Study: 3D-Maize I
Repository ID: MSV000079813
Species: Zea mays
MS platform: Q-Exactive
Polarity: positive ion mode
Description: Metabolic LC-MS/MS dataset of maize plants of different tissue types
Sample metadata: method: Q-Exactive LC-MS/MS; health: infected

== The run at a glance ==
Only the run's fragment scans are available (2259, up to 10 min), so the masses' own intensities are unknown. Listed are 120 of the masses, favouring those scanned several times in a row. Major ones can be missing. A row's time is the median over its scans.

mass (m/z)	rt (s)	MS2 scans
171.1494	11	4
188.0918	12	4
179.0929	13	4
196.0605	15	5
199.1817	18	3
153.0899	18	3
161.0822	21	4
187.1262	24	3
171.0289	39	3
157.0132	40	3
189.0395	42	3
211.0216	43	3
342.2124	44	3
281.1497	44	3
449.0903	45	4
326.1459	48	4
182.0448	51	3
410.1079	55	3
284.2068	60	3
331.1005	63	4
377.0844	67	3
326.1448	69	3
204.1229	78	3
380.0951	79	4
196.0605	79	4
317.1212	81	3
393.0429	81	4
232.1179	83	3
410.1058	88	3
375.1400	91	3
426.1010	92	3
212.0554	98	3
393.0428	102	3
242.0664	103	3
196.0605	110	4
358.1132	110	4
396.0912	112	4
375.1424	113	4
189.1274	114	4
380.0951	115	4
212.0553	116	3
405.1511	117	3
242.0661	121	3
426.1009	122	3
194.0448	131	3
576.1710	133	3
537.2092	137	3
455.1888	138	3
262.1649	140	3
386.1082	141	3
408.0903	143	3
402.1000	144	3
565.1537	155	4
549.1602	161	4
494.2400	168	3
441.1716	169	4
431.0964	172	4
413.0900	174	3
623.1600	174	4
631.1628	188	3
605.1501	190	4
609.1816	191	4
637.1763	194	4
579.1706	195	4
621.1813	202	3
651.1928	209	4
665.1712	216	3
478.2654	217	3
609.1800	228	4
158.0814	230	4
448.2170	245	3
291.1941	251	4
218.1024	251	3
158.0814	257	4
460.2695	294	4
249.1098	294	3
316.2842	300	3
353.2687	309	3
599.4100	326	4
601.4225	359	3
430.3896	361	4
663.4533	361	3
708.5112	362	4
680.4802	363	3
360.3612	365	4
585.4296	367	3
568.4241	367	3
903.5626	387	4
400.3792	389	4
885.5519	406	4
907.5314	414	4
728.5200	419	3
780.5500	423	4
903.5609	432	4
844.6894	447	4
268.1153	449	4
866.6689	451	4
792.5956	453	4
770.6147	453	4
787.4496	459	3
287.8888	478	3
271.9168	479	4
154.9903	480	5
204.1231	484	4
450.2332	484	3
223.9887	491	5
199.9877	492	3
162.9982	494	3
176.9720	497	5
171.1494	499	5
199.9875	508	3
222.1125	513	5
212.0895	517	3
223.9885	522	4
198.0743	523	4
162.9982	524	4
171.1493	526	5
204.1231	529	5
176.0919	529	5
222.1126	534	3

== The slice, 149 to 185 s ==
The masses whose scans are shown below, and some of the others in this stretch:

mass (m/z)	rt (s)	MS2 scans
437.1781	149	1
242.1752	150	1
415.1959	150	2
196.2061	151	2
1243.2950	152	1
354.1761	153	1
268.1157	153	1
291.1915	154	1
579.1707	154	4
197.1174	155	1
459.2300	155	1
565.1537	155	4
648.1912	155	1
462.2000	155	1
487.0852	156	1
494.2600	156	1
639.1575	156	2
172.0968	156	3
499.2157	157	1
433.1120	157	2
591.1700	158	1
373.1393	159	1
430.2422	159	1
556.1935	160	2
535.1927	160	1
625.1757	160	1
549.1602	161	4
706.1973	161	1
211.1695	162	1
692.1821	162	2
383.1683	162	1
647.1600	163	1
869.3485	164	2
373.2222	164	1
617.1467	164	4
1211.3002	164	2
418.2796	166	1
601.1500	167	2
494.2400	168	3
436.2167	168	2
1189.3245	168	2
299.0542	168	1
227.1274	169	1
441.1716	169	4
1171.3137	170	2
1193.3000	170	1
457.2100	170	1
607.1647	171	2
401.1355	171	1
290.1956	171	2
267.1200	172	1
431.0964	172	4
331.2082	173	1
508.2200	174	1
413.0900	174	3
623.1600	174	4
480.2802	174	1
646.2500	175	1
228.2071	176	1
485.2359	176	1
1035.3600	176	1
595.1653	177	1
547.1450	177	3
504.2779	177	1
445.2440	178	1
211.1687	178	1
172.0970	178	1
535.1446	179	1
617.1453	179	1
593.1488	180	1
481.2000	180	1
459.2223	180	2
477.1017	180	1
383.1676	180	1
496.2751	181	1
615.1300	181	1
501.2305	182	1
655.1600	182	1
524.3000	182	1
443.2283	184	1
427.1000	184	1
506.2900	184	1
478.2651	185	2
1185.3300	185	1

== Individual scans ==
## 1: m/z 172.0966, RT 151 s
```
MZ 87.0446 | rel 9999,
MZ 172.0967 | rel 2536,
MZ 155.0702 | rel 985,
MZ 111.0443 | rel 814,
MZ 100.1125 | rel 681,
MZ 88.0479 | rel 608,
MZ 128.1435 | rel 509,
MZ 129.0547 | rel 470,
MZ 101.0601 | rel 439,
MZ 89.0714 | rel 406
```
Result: The ion is C8H14NO3+.
Peak formulas, by exact mass:
  m/z 87.0446 C4H7O2+ (C4H7NO lost)
  m/z 100.1125 C6H14N+ (C2O3 lost)
  m/z 101.0601 C5H9O2+ (C3H5NO lost)
  m/z 111.0443 C6H7O2+ (C2H7NO lost)
  m/z 129.0547 C6H9O3+ (C2H5N lost)
  m/z 155.0702 C8H11O3+ (NH3 lost)
  m/z 172.0967 C8H14NO3+ precursor

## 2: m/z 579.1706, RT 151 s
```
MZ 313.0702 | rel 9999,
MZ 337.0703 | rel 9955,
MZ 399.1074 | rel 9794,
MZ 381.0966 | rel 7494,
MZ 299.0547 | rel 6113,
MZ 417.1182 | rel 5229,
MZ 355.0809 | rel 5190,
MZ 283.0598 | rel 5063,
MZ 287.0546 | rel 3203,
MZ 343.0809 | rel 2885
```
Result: The ion is C27H31O14+.
Peak formulas, by exact mass:
  m/z 283.0598 C16H11O5+
  m/z 287.0546 C15H11O6+
  m/z 299.0547 C16H11O6+
  m/z 313.0702 C17H13O6+
  m/z 337.0703 C19H13O6+
  m/z 343.0809 C18H15O7+
  m/z 355.0809 C19H15O7+
  m/z 381.0966 C21H17O7+
  m/z 399.1074 C21H19O8+
  m/z 417.1182 C21H21O9+

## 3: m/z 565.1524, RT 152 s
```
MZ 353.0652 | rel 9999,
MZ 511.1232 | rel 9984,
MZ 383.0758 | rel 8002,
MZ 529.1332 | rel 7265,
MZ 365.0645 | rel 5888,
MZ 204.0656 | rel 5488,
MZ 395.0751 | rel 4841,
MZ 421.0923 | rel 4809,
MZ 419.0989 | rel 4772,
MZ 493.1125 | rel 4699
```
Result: C26H29O14+; most likely C26H28O14 as [M+H]+. No structure assigned.
Peak formulas, by exact mass:
  m/z 353.0652 C19H13O7+
  m/z 383.0758 C20H15O8+
  m/z 419.0989 C20H19O10+
  m/z 421.0923 C23H17O8+
  m/z 493.1125 C26H21O10+
  m/z 511.1232 C26H23O11+ (3 H2O lost)
  m/z 529.1332 C26H25O12+ (2 H2O lost)

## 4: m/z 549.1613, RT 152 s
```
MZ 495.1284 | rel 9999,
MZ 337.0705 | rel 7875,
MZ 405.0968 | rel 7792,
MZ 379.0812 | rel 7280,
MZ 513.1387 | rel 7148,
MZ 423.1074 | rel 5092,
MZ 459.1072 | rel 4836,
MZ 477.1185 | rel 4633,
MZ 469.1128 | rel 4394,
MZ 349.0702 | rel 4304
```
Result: C26H29O13+; most likely C26H28O13 as [M+H]+. No structure assigned.
Chance of each structure for C26H28O13 [M+H]+:
  CC1OC(c2c(O)c(C3OCC(O)C(O)C3O)c3oc(-c4ccc(O)cc4)cc(=O)c3c2O)C(O)C(O)C1O (in silico) (0.08)
  CC1OC(c2c(O)c(C3OCC(O)C(O)C3O)c(O)c3c(=O)cc(-c4ccc(O)cc4)oc23)C(O)C(O)C1O (in silico) (0.04)
  other (0.88)
Peak formulas, by exact mass:
  m/z 337.0705 C19H13O6+
  m/z 405.0968 C23H17O7+
  m/z 423.1074 C23H19O8+
  m/z 459.1072 C26H19O8+
  m/z 469.1128 C24H21O10+
  m/z 477.1185 C26H21O9+
  m/z 495.1284 C26H23O10+ (3 H2O lost)
  m/z 513.1387 C26H25O11+ (2 H2O lost)

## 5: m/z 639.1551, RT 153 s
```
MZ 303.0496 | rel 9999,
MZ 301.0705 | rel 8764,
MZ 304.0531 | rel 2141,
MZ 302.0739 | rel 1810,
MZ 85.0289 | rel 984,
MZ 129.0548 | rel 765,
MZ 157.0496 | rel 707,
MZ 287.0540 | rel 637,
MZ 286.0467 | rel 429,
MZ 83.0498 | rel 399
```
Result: The ion is C28H31O17+.
Peak formulas, by exact mass:
  m/z 85.0289 C4H5O2+
  m/z 129.0548 C6H9O3+
  m/z 157.0496 C7H9O4+
  m/z 301.0705 C16H13O6+
  m/z 303.0496 C15H11O7+

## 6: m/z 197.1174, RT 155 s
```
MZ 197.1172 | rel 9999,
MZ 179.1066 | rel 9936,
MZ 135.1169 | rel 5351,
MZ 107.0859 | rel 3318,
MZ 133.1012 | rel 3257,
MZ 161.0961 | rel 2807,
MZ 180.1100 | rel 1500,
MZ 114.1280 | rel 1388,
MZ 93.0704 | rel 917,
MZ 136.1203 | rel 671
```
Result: [M+H]+, C11H16O3, CC1(C)CC(O)CC2(C)OC(=O)C=C12, Loliolide [level 2].
Peak formulas, by exact mass:
  m/z 93.0704 C7H9+
  m/z 107.0859 C8H11+ (C3H6O3 lost)
  m/z 133.1012 C10H13+ (CH2O2 + H2O lost)
  m/z 135.1169 C10H15+ (CH2O3 lost)
  m/z 161.0961 C11H13O+ (2 H2O lost)
  m/z 179.1066 C11H15O2+ (H2O lost)
  m/z 197.1172 C11H17O3+ precursor

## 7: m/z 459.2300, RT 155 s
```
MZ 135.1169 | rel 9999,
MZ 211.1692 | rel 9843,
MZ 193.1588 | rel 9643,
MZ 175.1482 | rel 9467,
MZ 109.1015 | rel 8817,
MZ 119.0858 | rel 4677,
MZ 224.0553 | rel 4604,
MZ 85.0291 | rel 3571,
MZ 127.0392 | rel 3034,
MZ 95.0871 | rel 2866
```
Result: Low-mass fragments fit 135.1169 C10H15+, 119.0858 C9H11+, 109.1015 C8H13+, 85.0291 C4H5O2+.

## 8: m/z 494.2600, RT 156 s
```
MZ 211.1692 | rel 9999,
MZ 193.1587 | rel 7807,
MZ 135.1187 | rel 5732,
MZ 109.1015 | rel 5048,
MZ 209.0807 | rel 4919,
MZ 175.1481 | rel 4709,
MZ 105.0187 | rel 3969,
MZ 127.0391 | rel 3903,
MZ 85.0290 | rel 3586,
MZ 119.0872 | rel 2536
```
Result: C22H40NO11+; most likely C22H36O11 as [M+NH4]+. No structure assigned.
Peak formulas, by exact mass:
  m/z 85.0290 C4H5O2+
  m/z 105.0187 C3H5O4+
  m/z 109.1015 C8H13+
  m/z 127.0391 C6H7O3+
  m/z 175.1481 C13H19+
  m/z 193.1587 C13H21O+
  m/z 209.0807 C11H13O4+
  m/z 211.1692 C13H23O2+

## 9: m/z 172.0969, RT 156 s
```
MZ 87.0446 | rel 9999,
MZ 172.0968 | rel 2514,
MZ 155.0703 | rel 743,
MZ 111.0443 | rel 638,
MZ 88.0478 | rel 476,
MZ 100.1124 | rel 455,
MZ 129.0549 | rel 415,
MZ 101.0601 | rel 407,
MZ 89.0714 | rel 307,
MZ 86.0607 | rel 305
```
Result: The ion is C8H14NO3+.
Peak formulas, by exact mass:
  m/z 87.0446 C4H7O2+ (C4H7NO lost)
  m/z 100.1124 C6H14N+ (C2O3 lost)
  m/z 101.0601 C5H9O2+ (C3H5NO lost)
  m/z 111.0443 C6H7O2+ (C2H7NO lost)
  m/z 129.0549 C6H9O3+ (C2H5N lost)
  m/z 155.0703 C8H11O3+ (NH3 lost)
  m/z 172.0968 C8H14NO3+ precursor

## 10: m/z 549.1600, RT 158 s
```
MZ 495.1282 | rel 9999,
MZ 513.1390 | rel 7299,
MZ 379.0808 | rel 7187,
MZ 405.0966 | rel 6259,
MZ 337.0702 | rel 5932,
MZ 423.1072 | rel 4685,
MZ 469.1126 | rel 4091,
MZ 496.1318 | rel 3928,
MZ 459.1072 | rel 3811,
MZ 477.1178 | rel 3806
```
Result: C26H29O13+; most likely C26H28O13 as [M+H]+. No structure assigned.
Chance of each structure for C26H28O13 [M+H]+:
  CC1OC(c2c(O)c(C3OCC(O)C(O)C3O)c3oc(-c4ccc(O)cc4)cc(=O)c3c2O)C(O)C(O)C1O (in silico) (0.08)
  CC1OC(c2c(O)c(C3OCC(O)C(O)C3O)c(O)c3c(=O)cc(-c4ccc(O)cc4)oc23)C(O)C(O)C1O (in silico) (0.04)
  other (0.88)
Peak formulas, by exact mass:
  m/z 337.0702 C19H13O6+
  m/z 405.0966 C23H17O7+
  m/z 423.1072 C23H19O8+
  m/z 459.1072 C26H19O8+
  m/z 469.1126 C24H21O10+
  m/z 477.1178 C26H21O9+
  m/z 495.1282 C26H23O10+ (3 H2O lost)
  m/z 513.1390 C26H25O11+ (2 H2O lost)

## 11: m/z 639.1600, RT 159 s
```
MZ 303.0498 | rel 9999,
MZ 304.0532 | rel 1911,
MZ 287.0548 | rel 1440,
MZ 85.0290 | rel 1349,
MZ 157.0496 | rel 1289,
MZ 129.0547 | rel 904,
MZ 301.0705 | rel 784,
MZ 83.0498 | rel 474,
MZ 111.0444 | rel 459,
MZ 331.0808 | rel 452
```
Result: The ion is C28H31O17+.
Peak formulas, by exact mass:
  m/z 83.0498 C5H7O+
  m/z 85.0290 C4H5O2+
  m/z 111.0444 C6H7O2+
  m/z 129.0547 C6H9O3+
  m/z 157.0496 C7H9O4+
  m/z 287.0548 C15H11O6+
  m/z 301.0705 C16H13O6+
  m/z 303.0498 C15H11O7+
  m/z 331.0808 C17H15O7+

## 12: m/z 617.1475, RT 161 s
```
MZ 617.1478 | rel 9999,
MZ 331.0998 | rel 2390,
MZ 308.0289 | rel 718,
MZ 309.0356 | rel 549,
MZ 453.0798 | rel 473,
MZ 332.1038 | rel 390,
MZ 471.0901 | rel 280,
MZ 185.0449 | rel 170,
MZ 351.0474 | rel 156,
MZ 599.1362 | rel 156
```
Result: The ion is C27H30NaO15+.
Peak formulas, by exact mass:
  m/z 185.0449 C8H9O5+
  m/z 308.0289 C15H9NaO6+•
  m/z 331.0998 C12H20NaO9+
  m/z 351.0474 C17H12NaO7+
  m/z 453.0798 C21H18NaO10+
  m/z 471.0901 C21H20NaO11+
  m/z 599.1362 C27H28NaO14+ (H2O lost)
  m/z 617.1478 C27H30NaO15+ precursor

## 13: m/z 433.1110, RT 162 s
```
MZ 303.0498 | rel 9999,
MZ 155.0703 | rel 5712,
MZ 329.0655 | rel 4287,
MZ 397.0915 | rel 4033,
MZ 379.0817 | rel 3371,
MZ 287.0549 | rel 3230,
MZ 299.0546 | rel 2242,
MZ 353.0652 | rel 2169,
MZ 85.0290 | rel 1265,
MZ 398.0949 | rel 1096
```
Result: The ion is C21H21O10+.
Peak formulas, by exact mass:
  m/z 85.0290 C4H5O2+
  m/z 155.0703 C8H11O3+
  m/z 287.0549 C15H11O6+
  m/z 299.0546 C16H11O6+
  m/z 303.0498 C15H11O7+
  m/z 329.0655 C17H13O7+
  m/z 353.0652 C19H13O7+
  m/z 379.0817 C21H15O7+ (3 H2O lost)
  m/z 397.0915 C21H17O8+ (2 H2O lost)

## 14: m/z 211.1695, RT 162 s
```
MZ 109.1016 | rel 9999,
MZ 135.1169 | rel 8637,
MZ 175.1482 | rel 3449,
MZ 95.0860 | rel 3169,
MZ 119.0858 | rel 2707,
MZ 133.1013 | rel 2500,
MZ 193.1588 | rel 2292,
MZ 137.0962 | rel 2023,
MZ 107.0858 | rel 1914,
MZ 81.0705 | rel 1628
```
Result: The ion is C13H23O2+.
Peak formulas, by exact mass:
  m/z 81.0705 C6H9+
  m/z 95.0860 C7H11+
  m/z 107.0858 C8H11+
  m/z 109.1016 C8H13+
  m/z 133.1013 C10H13+
  m/z 135.1169 C10H15+ (C3H8O2 lost)
  m/z 137.0962 C9H13O+ (C4H10O lost)
  m/z 175.1482 C13H19+ (2 H2O lost)
  m/z 193.1588 C13H21O+ (H2O lost)

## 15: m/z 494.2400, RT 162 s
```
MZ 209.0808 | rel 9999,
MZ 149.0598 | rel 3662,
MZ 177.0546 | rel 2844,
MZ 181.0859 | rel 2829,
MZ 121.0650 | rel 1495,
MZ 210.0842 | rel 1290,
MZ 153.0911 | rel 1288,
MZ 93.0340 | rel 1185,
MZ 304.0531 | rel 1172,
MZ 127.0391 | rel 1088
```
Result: C25H36NO9+; most likely C25H32O9 as [M+NH4]+. No structure assigned.
Chance of each structure for C25H32O9 [M+NH4]+:
  COc1cc(C(OC(C)=O)C(C)Oc2c(OC)cc(C=CCO)cc2OC)cc(OC)c1OC (0.12)
  other (0.88)
Peak formulas, by exact mass:
  m/z 93.0340 C6H5O+
  m/z 121.0650 C8H9O+
  m/z 127.0391 C6H7O3+
  m/z 149.0598 C9H9O2+
  m/z 153.0911 C9H13O2+
  m/z 177.0546 C10H9O3+
  m/z 181.0859 C10H13O3+
  m/z 209.0808 C11H13O4+

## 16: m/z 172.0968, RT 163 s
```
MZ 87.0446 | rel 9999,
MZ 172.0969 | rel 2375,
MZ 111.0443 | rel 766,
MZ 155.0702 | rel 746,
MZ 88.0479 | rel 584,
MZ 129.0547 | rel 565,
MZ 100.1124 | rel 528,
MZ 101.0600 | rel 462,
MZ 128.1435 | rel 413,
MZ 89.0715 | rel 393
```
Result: The ion is C8H14NO3+.
Peak formulas, by exact mass:
  m/z 87.0446 C4H7O2+ (C4H7NO lost)
  m/z 100.1124 C6H14N+ (C2O3 lost)
  m/z 101.0600 C5H9O2+ (C3H5NO lost)
  m/z 111.0443 C6H7O2+ (C2H7NO lost)
  m/z 129.0547 C6H9O3+ (C2H5N lost)
  m/z 155.0702 C8H11O3+ (NH3 lost)
  m/z 172.0969 C8H14NO3+ precursor

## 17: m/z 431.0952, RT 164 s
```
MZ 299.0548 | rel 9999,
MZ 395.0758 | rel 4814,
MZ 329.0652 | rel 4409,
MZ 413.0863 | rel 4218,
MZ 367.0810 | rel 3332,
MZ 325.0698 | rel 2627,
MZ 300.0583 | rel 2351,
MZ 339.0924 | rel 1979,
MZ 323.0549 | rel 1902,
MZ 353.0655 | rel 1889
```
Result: The ion is C21H19O10+. Likely class: Flavonoids.
Peak formulas, by exact mass:
  m/z 299.0548 C16H11O6+
  m/z 323.0549 C18H11O6+
  m/z 325.0698 C18H13O6+
  m/z 329.0652 C17H13O7+
  m/z 353.0655 C19H13O7+ (C2H6O3 lost)
  m/z 367.0810 C20H15O7+ (CH2O2 + H2O lost)
  m/z 395.0758 C21H15O8+ (2 H2O lost)
  m/z 413.0863 C21H17O9+ (H2O lost)

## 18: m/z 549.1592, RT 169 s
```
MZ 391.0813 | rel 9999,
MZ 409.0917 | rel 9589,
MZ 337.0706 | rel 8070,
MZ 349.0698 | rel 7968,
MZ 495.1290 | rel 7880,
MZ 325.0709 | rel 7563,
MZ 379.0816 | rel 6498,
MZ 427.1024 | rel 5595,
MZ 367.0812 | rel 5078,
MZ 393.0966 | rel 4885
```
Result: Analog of Isoschaftoside (O=c1cc(-c2ccc(O)cc2)oc2c(C3OC(CO)C(O)C(O)C3O)c(O)c(C3OCC(O)C(O)C3O)c(O)c12); mass difference -15.9949, -O. Formula C26H28O13, [M+H]+. Likely change: one oxygen fewer (a deoxy form). Treat the relationship as a lead only.
Peak formulas, by exact mass:
  m/z 325.0709 C18H13O6+
  m/z 337.0706 C19H13O6+
  m/z 367.0812 C20H15O7+
  m/z 427.1024 C22H19O9+
  m/z 495.1290 C26H23O10+ (3 H2O lost)

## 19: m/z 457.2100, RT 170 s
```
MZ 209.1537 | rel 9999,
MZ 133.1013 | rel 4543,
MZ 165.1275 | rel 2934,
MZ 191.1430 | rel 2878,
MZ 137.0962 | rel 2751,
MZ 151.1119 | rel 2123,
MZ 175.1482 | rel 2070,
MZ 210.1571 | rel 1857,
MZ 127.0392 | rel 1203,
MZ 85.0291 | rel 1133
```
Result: C22H33O10+; most likely C22H32O10 as [M+H]+. No structure assigned. Likely class: Fatty Acyls.
Chance of each structure for C22H32O10 [M+H]+:
  CC1=CC(=O)CC(C)(C)C1C=CC(C)OC1OC(COC(=O)CC(=O)O)C(O)C(O)C1O (in silico) (0.19)
  other (0.81)
Peak formulas, by exact mass:
  m/z 85.0291 C4H5O2+
  m/z 127.0392 C6H7O3+
  m/z 133.1013 C10H13+
  m/z 137.0962 C9H13O+
  m/z 151.1119 C10H15O+
  m/z 165.1275 C11H17O+
  m/z 175.1482 C13H19+
  m/z 191.1430 C13H19O+
  m/z 209.1537 C13H21O2+

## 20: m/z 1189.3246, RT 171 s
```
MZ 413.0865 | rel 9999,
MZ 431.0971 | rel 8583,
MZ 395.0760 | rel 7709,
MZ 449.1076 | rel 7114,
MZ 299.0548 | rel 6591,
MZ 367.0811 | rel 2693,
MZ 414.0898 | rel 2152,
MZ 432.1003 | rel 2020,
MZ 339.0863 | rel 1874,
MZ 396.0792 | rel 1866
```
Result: The ion is C54H61O30+.
Peak formulas, by exact mass:
  m/z 299.0548 C16H11O6+
  m/z 339.0863 C19H15O6+
  m/z 367.0811 C20H15O7+
  m/z 395.0760 C21H15O8+
  m/z 413.0865 C21H17O9+
  m/z 431.0971 C21H19O10+
  m/z 449.1076 C21H21O11+

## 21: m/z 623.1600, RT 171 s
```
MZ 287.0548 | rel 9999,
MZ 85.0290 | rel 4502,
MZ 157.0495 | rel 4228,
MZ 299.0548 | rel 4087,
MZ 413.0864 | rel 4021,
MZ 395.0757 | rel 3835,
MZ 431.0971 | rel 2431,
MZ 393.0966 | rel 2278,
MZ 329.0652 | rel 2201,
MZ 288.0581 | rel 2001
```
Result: C28H31O16+; most likely C28H30O16 as [M+H]+. No structure assigned.
Peak formulas, by exact mass:
  m/z 85.0290 C4H5O2+
  m/z 157.0495 C7H9O4+
  m/z 287.0548 C15H11O6+
  m/z 299.0548 C16H11O6+
  m/z 329.0652 C17H13O7+
  m/z 393.0966 C22H17O7+
  m/z 395.0757 C21H15O8+
  m/z 413.0864 C21H17O9+
  m/z 431.0971 C21H19O10+

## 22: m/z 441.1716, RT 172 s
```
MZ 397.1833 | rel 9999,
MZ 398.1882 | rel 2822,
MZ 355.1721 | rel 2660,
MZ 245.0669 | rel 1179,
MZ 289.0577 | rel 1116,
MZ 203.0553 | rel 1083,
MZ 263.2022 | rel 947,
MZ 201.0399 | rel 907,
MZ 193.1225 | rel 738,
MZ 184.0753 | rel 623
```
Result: Losses from the precursor: CO2 to 397.1833, C3H2O3 to 355.1721.

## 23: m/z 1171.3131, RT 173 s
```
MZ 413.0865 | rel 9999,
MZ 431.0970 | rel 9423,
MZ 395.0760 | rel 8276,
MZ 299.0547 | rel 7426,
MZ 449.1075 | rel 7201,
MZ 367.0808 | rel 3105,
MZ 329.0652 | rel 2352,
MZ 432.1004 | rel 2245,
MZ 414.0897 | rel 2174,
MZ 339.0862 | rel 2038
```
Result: The ion is C54H59O29+. This ion alone may not settle the call.
Peak formulas, by exact mass:
  m/z 299.0547 C16H11O6+
  m/z 329.0652 C17H13O7+
  m/z 339.0862 C19H15O6+
  m/z 367.0808 C20H15O7+
  m/z 395.0760 C21H15O8+
  m/z 413.0865 C21H17O9+
  m/z 431.0970 C21H19O10+
  m/z 449.1075 C21H21O11+

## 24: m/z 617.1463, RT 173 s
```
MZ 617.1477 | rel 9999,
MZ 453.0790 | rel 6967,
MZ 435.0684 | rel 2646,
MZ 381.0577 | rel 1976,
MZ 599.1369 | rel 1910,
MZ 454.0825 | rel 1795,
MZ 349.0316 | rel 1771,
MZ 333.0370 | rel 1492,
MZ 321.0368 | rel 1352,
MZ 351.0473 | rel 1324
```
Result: [M+Na]+ of C27H30O15; probably 2''-O-rhamnosylisoorietin, CC1OC(OC2C(c3c(O)cc4oc(-c5ccc(O)c(O)c5)cc(=O)c4c3O)OC(CO)C(O)C2O)C(O)C(O)C1O or a near isomer.
Chance of each structure for C27H30O15 [M+Na]+:
  2''-O-rhamnosylisoorietin, CC1OC(OC2C(c3c(O)cc4oc(-c5ccc(O)c(O)c5)cc(=O)c4c3O)OC(CO)C(O)C2O)C(O)C(O)C1O (0.33)
  Orientin 2''-O-rhamnoside, CC1OC(OC2C(c3c(O)cc(O)c4c(=O)cc(-c5ccc(O)c(O)c5)oc34)OC(CO)C(O)C2O)C(O)C(O)C1O (0.04)
  other (0.63)
Peak formulas, by exact mass:
  m/z 321.0368 C16H10NaO6+
  m/z 333.0370 C17H10NaO6+
  m/z 349.0316 C17H10NaO7+
  m/z 351.0473 C17H12NaO7+
  m/z 381.0577 C18H14NaO8+
  m/z 435.0684 C21H16NaO9+
  m/z 453.0790 C21H18NaO10+
  m/z 599.1369 C27H28NaO14+ (H2O lost)
  m/z 617.1477 C27H30NaO15+ precursor

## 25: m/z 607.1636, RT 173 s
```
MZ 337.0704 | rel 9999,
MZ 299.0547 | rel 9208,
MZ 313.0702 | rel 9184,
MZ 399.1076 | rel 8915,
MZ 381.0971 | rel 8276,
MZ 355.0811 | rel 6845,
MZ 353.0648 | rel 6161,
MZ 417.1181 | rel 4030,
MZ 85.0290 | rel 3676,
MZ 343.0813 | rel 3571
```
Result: C28H31O15+; most likely C28H30O15 as [M+H]+. No structure assigned. Likely class: Flavonoids.
Peak formulas, by exact mass:
  m/z 85.0290 C4H5O2+
  m/z 299.0547 C16H11O6+
  m/z 313.0702 C17H13O6+
  m/z 337.0704 C19H13O6+
  m/z 343.0813 C18H15O7+
  m/z 353.0648 C19H13O7+
  m/z 355.0811 C19H15O7+
  m/z 381.0971 C21H17O7+
  m/z 399.1076 C21H19O8+
  m/z 417.1181 C21H21O9+

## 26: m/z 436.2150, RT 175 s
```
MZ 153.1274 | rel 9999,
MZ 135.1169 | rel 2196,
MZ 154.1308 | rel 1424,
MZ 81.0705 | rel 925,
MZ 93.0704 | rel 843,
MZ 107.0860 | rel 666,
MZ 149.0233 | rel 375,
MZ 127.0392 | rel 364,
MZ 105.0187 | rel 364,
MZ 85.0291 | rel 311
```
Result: C19H34NO10+; most likely C19H30O10 as [M+NH4]+. No structure assigned.
Peak formulas, by exact mass:
  m/z 81.0705 C6H9+
  m/z 93.0704 C7H9+
  m/z 107.0860 C8H11+
  m/z 135.1169 C10H15+
  m/z 153.1274 C10H17O+

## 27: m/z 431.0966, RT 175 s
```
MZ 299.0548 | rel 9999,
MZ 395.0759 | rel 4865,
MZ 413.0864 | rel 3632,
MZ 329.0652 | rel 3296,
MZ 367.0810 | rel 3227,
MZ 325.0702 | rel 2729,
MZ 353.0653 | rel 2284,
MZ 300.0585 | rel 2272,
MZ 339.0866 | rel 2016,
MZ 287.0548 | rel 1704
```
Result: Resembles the [M+H-H2O]+ spectrum of a known compound (O=C1c2c(O)cc(O)cc2OC(c2ccc(O)c(OC3OC(CO)C(O)C(O)C3O)c2)C1O, m/z 449.1078); the precursor differs by -H2O. Ion formula C21H19O10+. The formula is firmer than the structure.
Peak formulas, by exact mass:
  m/z 287.0548 C15H11O6+
  m/z 299.0548 C16H11O6+
  m/z 325.0702 C18H13O6+
  m/z 329.0652 C17H13O7+
  m/z 339.0866 C19H15O6+ (C2H4O4 lost)
  m/z 353.0653 C19H13O7+ (C2H6O3 lost)
  m/z 367.0810 C20H15O7+ (CH2O2 + H2O lost)
  m/z 395.0759 C21H15O8+ (2 H2O lost)
  m/z 413.0864 C21H17O9+ (H2O lost)

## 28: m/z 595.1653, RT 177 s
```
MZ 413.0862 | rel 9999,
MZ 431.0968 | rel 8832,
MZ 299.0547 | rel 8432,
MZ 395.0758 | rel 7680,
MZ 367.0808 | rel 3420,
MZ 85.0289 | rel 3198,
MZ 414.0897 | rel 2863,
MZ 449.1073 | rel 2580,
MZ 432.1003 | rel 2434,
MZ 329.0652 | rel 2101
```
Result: The ion is C27H31O15+.
Peak formulas, by exact mass:
  m/z 85.0289 C4H5O2+
  m/z 299.0547 C16H11O6+
  m/z 329.0652 C17H13O7+
  m/z 367.0808 C20H15O7+
  m/z 413.0862 C21H17O9+
  m/z 431.0968 C21H19O10+
  m/z 449.1073 C21H21O11+

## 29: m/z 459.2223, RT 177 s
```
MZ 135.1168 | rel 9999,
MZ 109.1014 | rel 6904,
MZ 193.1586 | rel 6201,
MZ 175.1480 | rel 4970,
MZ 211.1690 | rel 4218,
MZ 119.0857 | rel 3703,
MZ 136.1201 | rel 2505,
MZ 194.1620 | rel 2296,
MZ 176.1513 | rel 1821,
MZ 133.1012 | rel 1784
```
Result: [M+H]+ of C22H34O10; a weak lead is CC1=CC(=O)CC(C)(C)C1CCC(C)OC1OC(COC(=O)CC(=O)O)C(O)C(O)C1O or something close to it.
Peak formulas, by exact mass:
  m/z 109.1014 C8H13+
  m/z 119.0857 C9H11+
  m/z 133.1012 C10H13+
  m/z 135.1168 C10H15+
  m/z 175.1480 C13H19+
  m/z 193.1586 C13H21O+
  m/z 211.1690 C13H23O2+

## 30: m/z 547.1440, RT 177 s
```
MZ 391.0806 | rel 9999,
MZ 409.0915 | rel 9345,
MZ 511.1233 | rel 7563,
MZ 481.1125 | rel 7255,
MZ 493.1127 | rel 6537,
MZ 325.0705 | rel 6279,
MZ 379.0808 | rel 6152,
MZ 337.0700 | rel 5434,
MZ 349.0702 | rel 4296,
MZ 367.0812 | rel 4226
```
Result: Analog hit: Isoschaftoside | O=c1cc(-c2ccc(O)cc2)oc2c(C3OC(CO)C(O)C(O)C3O)c(O)c(C3OCC(O)C(O)C3O)c(O)c12 | [M+H]+ | delta -18.0106 | -H2O. That gives C26H27O13+. The formula is firmer than the structure.
Peak formulas, by exact mass:
  m/z 325.0705 C18H13O6+
  m/z 337.0700 C19H13O6+
  m/z 349.0702 C20H13O6+
  m/z 367.0812 C20H15O7+
  m/z 379.0808 C21H15O7+
  m/z 409.0915 C22H17O8+
  m/z 481.1125 C25H21O10+
  m/z 493.1127 C26H21O10+ (3 H2O lost)
  m/z 511.1233 C26H23O11+ (2 H2O lost)

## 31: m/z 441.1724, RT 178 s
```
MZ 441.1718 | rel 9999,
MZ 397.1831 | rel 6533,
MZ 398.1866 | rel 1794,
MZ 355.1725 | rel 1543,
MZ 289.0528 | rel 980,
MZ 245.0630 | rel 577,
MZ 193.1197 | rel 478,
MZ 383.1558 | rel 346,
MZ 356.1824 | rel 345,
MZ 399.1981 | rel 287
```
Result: Appears at about the same time as scan 26, and the two masses fit one molecule, C19H30O10, as [M+NH4]+ there and [M+Na]+ here. The ion is then C19H30NaO10+.
Peak formulas, by exact mass:
  m/z 193.1197 C10H18NaO2+
  m/z 245.0630 C8H14NaO7+
  m/z 289.0528 C9H14NaO9+
  m/z 355.1725 C16H28NaO7+ (C3H2O3 lost)
  m/z 397.1831 C18H30NaO8+ (CO2 lost)
  m/z 441.1718 C19H30NaO10+ precursor

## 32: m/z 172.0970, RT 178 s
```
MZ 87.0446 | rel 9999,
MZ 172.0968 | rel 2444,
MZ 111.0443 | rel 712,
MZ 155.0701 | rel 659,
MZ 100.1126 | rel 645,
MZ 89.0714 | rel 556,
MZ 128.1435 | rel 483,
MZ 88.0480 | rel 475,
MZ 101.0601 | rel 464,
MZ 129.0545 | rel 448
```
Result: The ion is C8H14NO3+.
Peak formulas, by exact mass:
  m/z 87.0446 C4H7O2+ (C4H7NO lost)
  m/z 100.1126 C6H14N+ (C2O3 lost)
  m/z 101.0601 C5H9O2+ (C3H5NO lost)
  m/z 111.0443 C6H7O2+ (C2H7NO lost)
  m/z 129.0545 C6H9O3+ (C2H5N lost)
  m/z 155.0701 C8H11O3+ (NH3 lost)
  m/z 172.0968 C8H14NO3+ precursor

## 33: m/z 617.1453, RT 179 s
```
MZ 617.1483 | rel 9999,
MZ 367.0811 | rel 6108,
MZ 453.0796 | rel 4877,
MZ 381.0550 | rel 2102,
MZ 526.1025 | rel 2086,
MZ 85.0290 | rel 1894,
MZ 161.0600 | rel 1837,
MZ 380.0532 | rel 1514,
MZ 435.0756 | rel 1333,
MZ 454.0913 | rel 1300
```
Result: [M+Na]+ of C27H30O15; a weak lead is 2''-O-rhamnosylisoorietin, CC1OC(OC2C(c3c(O)cc4oc(-c5ccc(O)c(O)c5)cc(=O)c4c3O)OC(CO)C(O)C2O)C(O)C(O)C1O or something close to it.
Peak formulas, by exact mass:
  m/z 85.0290 C4H5O2+
  m/z 161.0600 C10H9O2+
  m/z 380.0532 C18H13NaO8+•
  m/z 453.0796 C21H18NaO10+
  m/z 617.1483 C27H30NaO15+ precursor

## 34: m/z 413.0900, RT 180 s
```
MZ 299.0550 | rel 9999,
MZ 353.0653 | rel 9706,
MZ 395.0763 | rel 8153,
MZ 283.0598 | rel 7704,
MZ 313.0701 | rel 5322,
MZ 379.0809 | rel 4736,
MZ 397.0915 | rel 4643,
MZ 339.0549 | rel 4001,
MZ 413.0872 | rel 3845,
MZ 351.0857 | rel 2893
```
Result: Best ion formula, uncertain: C14H21O14+. May be an in-source fragment. Much of the strong signal is not assigned to this ion.

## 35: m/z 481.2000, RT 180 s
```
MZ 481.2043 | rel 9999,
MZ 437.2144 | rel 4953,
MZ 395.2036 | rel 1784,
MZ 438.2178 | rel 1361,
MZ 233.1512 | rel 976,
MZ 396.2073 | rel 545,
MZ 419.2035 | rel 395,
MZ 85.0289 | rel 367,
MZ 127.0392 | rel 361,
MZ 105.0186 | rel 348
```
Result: Low-mass fragments fit 105.0186 C3H5O4+, 85.0289 C4H5O2+. Formula candidates: C19H33N2O12+, score 0.15.

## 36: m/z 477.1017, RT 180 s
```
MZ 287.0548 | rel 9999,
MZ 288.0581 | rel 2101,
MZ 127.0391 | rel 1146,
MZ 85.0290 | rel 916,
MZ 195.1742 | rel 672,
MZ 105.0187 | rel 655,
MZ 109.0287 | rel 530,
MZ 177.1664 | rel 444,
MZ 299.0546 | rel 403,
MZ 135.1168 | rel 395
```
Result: C22H21O12+; most likely C22H20O12 as [M+H]+. No structure assigned. Likely class: Flavonoids.
Chance of each structure for C22H20O12 [M+H]+:
  O=C(O)CC1OC(Oc2c(-c3ccc(O)cc3)oc3cc(O)cc(O)c3c2=O)C(O)C(O)C1O (0.16)
  other (0.84)
Peak formulas, by exact mass:
  m/z 85.0290 C4H5O2+
  m/z 105.0187 C3H5O4+
  m/z 109.0287 C6H5O2+
  m/z 127.0391 C6H7O3+
  m/z 287.0548 C15H11O6+
  m/z 299.0546 C16H11O6+

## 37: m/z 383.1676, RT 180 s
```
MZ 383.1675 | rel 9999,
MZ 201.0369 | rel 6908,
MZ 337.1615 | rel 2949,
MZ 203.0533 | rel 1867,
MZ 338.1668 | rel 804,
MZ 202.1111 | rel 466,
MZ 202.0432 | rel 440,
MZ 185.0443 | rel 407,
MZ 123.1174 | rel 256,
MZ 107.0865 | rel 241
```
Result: C17H28NaO8+; most likely C17H28O8 as [M+Na]+. No structure assigned.
Peak formulas, by exact mass:
  m/z 185.0443 C8H9O5+
  m/z 201.0369 C6H10NaO6+
  m/z 203.0533 C6H12NaO6+
  m/z 337.1615 C16H26NaO6+ (CH2O2 lost)
  m/z 383.1675 C17H28NaO8+ precursor

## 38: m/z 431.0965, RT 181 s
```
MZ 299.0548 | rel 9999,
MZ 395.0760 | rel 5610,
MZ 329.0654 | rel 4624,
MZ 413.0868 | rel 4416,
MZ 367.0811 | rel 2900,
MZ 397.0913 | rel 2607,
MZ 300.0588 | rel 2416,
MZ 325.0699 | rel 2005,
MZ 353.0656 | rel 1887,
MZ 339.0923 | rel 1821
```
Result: C21H19O10+; most likely C21H18O10 as [M+H]+. No structure assigned.
Chance of each structure for C21H18O10 [M+H]+:
  Derhamnosylmaysin, CC1OC(c2c(O)cc3oc(-c4ccc(O)c(O)c4)cc(=O)c3c2O)C(O)C(O)C1=O (0.12)
  other (0.88)
Peak formulas, by exact mass:
  m/z 299.0548 C16H11O6+
  m/z 325.0699 C18H13O6+
  m/z 329.0654 C17H13O7+
  m/z 353.0656 C19H13O7+ (C2H6O3 lost)
  m/z 367.0811 C20H15O7+ (CH2O2 + H2O lost)
  m/z 395.0760 C21H15O8+ (2 H2O lost)
  m/z 413.0868 C21H17O9+ (H2O lost)

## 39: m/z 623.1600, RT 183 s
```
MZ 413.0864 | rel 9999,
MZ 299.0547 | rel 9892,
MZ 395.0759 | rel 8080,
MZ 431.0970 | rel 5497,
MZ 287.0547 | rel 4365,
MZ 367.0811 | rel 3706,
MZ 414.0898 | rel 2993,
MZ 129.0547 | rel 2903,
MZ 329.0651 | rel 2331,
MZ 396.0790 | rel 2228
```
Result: C28H31O16+; most likely C28H30O16 as [M+H]+. No structure assigned.
Peak formulas, by exact mass:
  m/z 129.0547 C6H9O3+
  m/z 287.0547 C15H11O6+
  m/z 299.0547 C16H11O6+
  m/z 329.0651 C17H13O7+
  m/z 367.0811 C20H15O7+
  m/z 395.0759 C21H15O8+
  m/z 413.0864 C21H17O9+
  m/z 431.0970 C21H19O10+

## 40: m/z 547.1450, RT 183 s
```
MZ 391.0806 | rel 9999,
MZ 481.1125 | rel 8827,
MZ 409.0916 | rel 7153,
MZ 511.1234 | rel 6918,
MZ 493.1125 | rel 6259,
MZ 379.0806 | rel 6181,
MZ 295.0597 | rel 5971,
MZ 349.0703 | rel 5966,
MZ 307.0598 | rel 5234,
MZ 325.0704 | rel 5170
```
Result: The ion is C26H27O13+.
Peak formulas, by exact mass:
  m/z 295.0597 C17H11O5+
  m/z 307.0598 C18H11O5+
  m/z 325.0704 C18H13O6+
  m/z 349.0703 C20H13O6+
  m/z 379.0806 C21H15O7+
  m/z 409.0916 C22H17O8+
  m/z 481.1125 C25H21O10+
  m/z 493.1125 C26H21O10+ (3 H2O lost)
  m/z 511.1234 C26H23O11+ (2 H2O lost)

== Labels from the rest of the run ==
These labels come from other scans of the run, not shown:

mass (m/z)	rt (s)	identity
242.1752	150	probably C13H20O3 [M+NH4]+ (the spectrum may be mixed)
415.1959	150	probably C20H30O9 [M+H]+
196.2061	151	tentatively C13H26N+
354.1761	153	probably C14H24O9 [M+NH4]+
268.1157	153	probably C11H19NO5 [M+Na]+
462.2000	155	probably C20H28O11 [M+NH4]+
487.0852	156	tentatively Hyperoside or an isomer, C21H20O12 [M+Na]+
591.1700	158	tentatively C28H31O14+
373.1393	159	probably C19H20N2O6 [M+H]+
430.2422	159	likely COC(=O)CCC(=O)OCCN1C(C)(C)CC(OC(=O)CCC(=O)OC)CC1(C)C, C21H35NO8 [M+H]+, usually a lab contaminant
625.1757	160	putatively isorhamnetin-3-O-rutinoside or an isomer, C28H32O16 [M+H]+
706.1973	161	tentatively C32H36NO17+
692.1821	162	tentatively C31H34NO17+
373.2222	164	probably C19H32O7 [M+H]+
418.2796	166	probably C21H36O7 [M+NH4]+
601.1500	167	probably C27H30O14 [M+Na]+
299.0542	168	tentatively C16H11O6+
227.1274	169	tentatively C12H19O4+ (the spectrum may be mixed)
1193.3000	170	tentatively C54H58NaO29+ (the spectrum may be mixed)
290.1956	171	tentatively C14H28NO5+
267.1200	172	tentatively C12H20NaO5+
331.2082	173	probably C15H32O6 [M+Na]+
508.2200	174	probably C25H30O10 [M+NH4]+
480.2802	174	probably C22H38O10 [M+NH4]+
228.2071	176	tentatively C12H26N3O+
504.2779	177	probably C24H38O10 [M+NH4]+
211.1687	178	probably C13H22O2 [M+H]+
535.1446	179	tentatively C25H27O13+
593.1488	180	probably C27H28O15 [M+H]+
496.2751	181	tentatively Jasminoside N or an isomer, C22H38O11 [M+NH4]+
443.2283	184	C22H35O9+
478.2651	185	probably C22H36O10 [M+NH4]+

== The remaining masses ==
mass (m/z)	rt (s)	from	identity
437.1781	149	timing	probably [M+Na]+ of the molecule that gives 415.1959 (C20H30O9)
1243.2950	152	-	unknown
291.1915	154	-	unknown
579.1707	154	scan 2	C27H31O14+
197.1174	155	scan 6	putatively Loliolide, C11H16O3 [M+H]+
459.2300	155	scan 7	unknown
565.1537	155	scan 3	probably C26H28O14 [M+H]+
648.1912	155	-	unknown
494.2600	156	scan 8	probably C22H36O11 [M+NH4]+
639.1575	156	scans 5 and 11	C28H31O17+
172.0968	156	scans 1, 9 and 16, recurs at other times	C8H14NO3+ (perhaps background, or a peak's tail)
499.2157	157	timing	probably [M+Na]+ of the molecule that gives 494.2600 (C22H36O11)
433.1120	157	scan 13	C21H21O10+
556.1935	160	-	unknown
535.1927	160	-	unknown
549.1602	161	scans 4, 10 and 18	probably C26H28O13 [M+H]+
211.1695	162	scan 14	C13H23O2+
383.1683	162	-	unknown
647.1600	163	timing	probably [M+Na]+ of the molecule that gives 625.1757 (putatively isorhamnetin-3-O-rutinoside or an isomer)
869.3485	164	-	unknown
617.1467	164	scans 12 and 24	likely 2''-O-rhamnosylisoorietin or an isomer, C27H30O15 [M+Na]+
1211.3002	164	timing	probably [2M+Na]+ of the molecule that gives 617.1467 (likely 2''-O-rhamnosylisoorietin or an isomer)
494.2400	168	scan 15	probably C25H32O9 [M+NH4]+
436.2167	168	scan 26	probably C19H30O10 [M+NH4]+
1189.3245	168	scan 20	C54H61O30+
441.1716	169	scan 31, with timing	probably [M+Na]+ of the molecule that gives 436.2167 (C19H30O10)
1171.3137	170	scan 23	probably C54H59O29+
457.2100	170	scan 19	probably C22H32O10 [M+H]+
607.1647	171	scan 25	probably C28H30O15 [M+H]+
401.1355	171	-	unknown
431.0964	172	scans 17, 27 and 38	probably C21H18O10 [M+H]+
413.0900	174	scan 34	tentatively C14H21O14+ (the spectrum may be mixed)
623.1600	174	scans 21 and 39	probably C28H30O16 [M+H]+
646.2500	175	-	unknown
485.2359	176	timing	probably [M+Na]+ of the molecule that gives 480.2802 (C22H38O10)
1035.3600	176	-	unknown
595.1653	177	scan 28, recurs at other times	C27H31O15+ (perhaps background, or a peak's tail)
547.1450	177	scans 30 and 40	C26H27O13+
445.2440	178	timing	probably [M+H-H2O]+ of the molecule that gives 480.2802 (C22H38O10)
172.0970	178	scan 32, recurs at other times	C8H14NO3+ (perhaps background, or a peak's tail)
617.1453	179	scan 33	tentatively 2''-O-rhamnosylisoorietin or an isomer, C27H30O15 [M+Na]+
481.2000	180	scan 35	unknown
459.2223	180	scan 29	tentatively CC1=CC(=O)CC(C)(C)C1CCC(C)OC1OC(COC(=O)CC(=O)O)C(O)C(O)C1O or an isomer, C22H34O10 [M+H]+
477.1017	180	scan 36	probably C22H20O12 [M+H]+
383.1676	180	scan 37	probably C17H28O8 [M+Na]+
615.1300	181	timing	probably [M+Na]+ of the molecule that gives 593.1488 (C27H28O15)
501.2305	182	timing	probably [M+Na]+ of the molecule that gives 496.2751 (tentatively Jasminoside N or an isomer)
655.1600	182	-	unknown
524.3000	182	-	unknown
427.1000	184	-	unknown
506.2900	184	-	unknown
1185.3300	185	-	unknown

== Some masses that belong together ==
- At 150 s, 2 masses probably come from one molecule, C20H30O9: 415.1959 [M+H]+ and 437.1781 [M+Na]+.
- At 156 s, 2 masses probably come from one molecule, C22H36O11: 494.2600 [M+NH4]+ and 499.2157 [M+Na]+.
- At 160 s, 2 masses probably come from one molecule, putatively isorhamnetin-3-O-rutinoside or an isomer (C28H32O16): 625.1757 [M+H]+ and 647.1600 [M+Na]+.
- At 164 s, 2 masses probably come from one molecule, likely 2''-O-rhamnosylisoorietin or an isomer (C27H30O15): 617.1467 [M+Na]+ and 1211.3002 [2M+Na]+.
- At 168 s, 2 masses probably come from one molecule, C19H30O10: 436.2167 [M+NH4]+ and 441.1716 [M+Na]+.
- At 174 s, 3 masses probably come from one molecule, C22H38O10: 480.2802 [M+NH4]+, 485.2359 [M+Na]+ and 445.2440 [M+H-H2O]+.
- At 180 s, 2 masses probably come from one molecule, C27H28O15: 593.1488 [M+H]+ and 615.1300 [M+Na]+.
- At 181 s, 2 masses probably come from one molecule, tentatively Jasminoside N or an isomer (C22H38O11): 496.2751 [M+NH4]+ and 501.2305 [M+Na]+.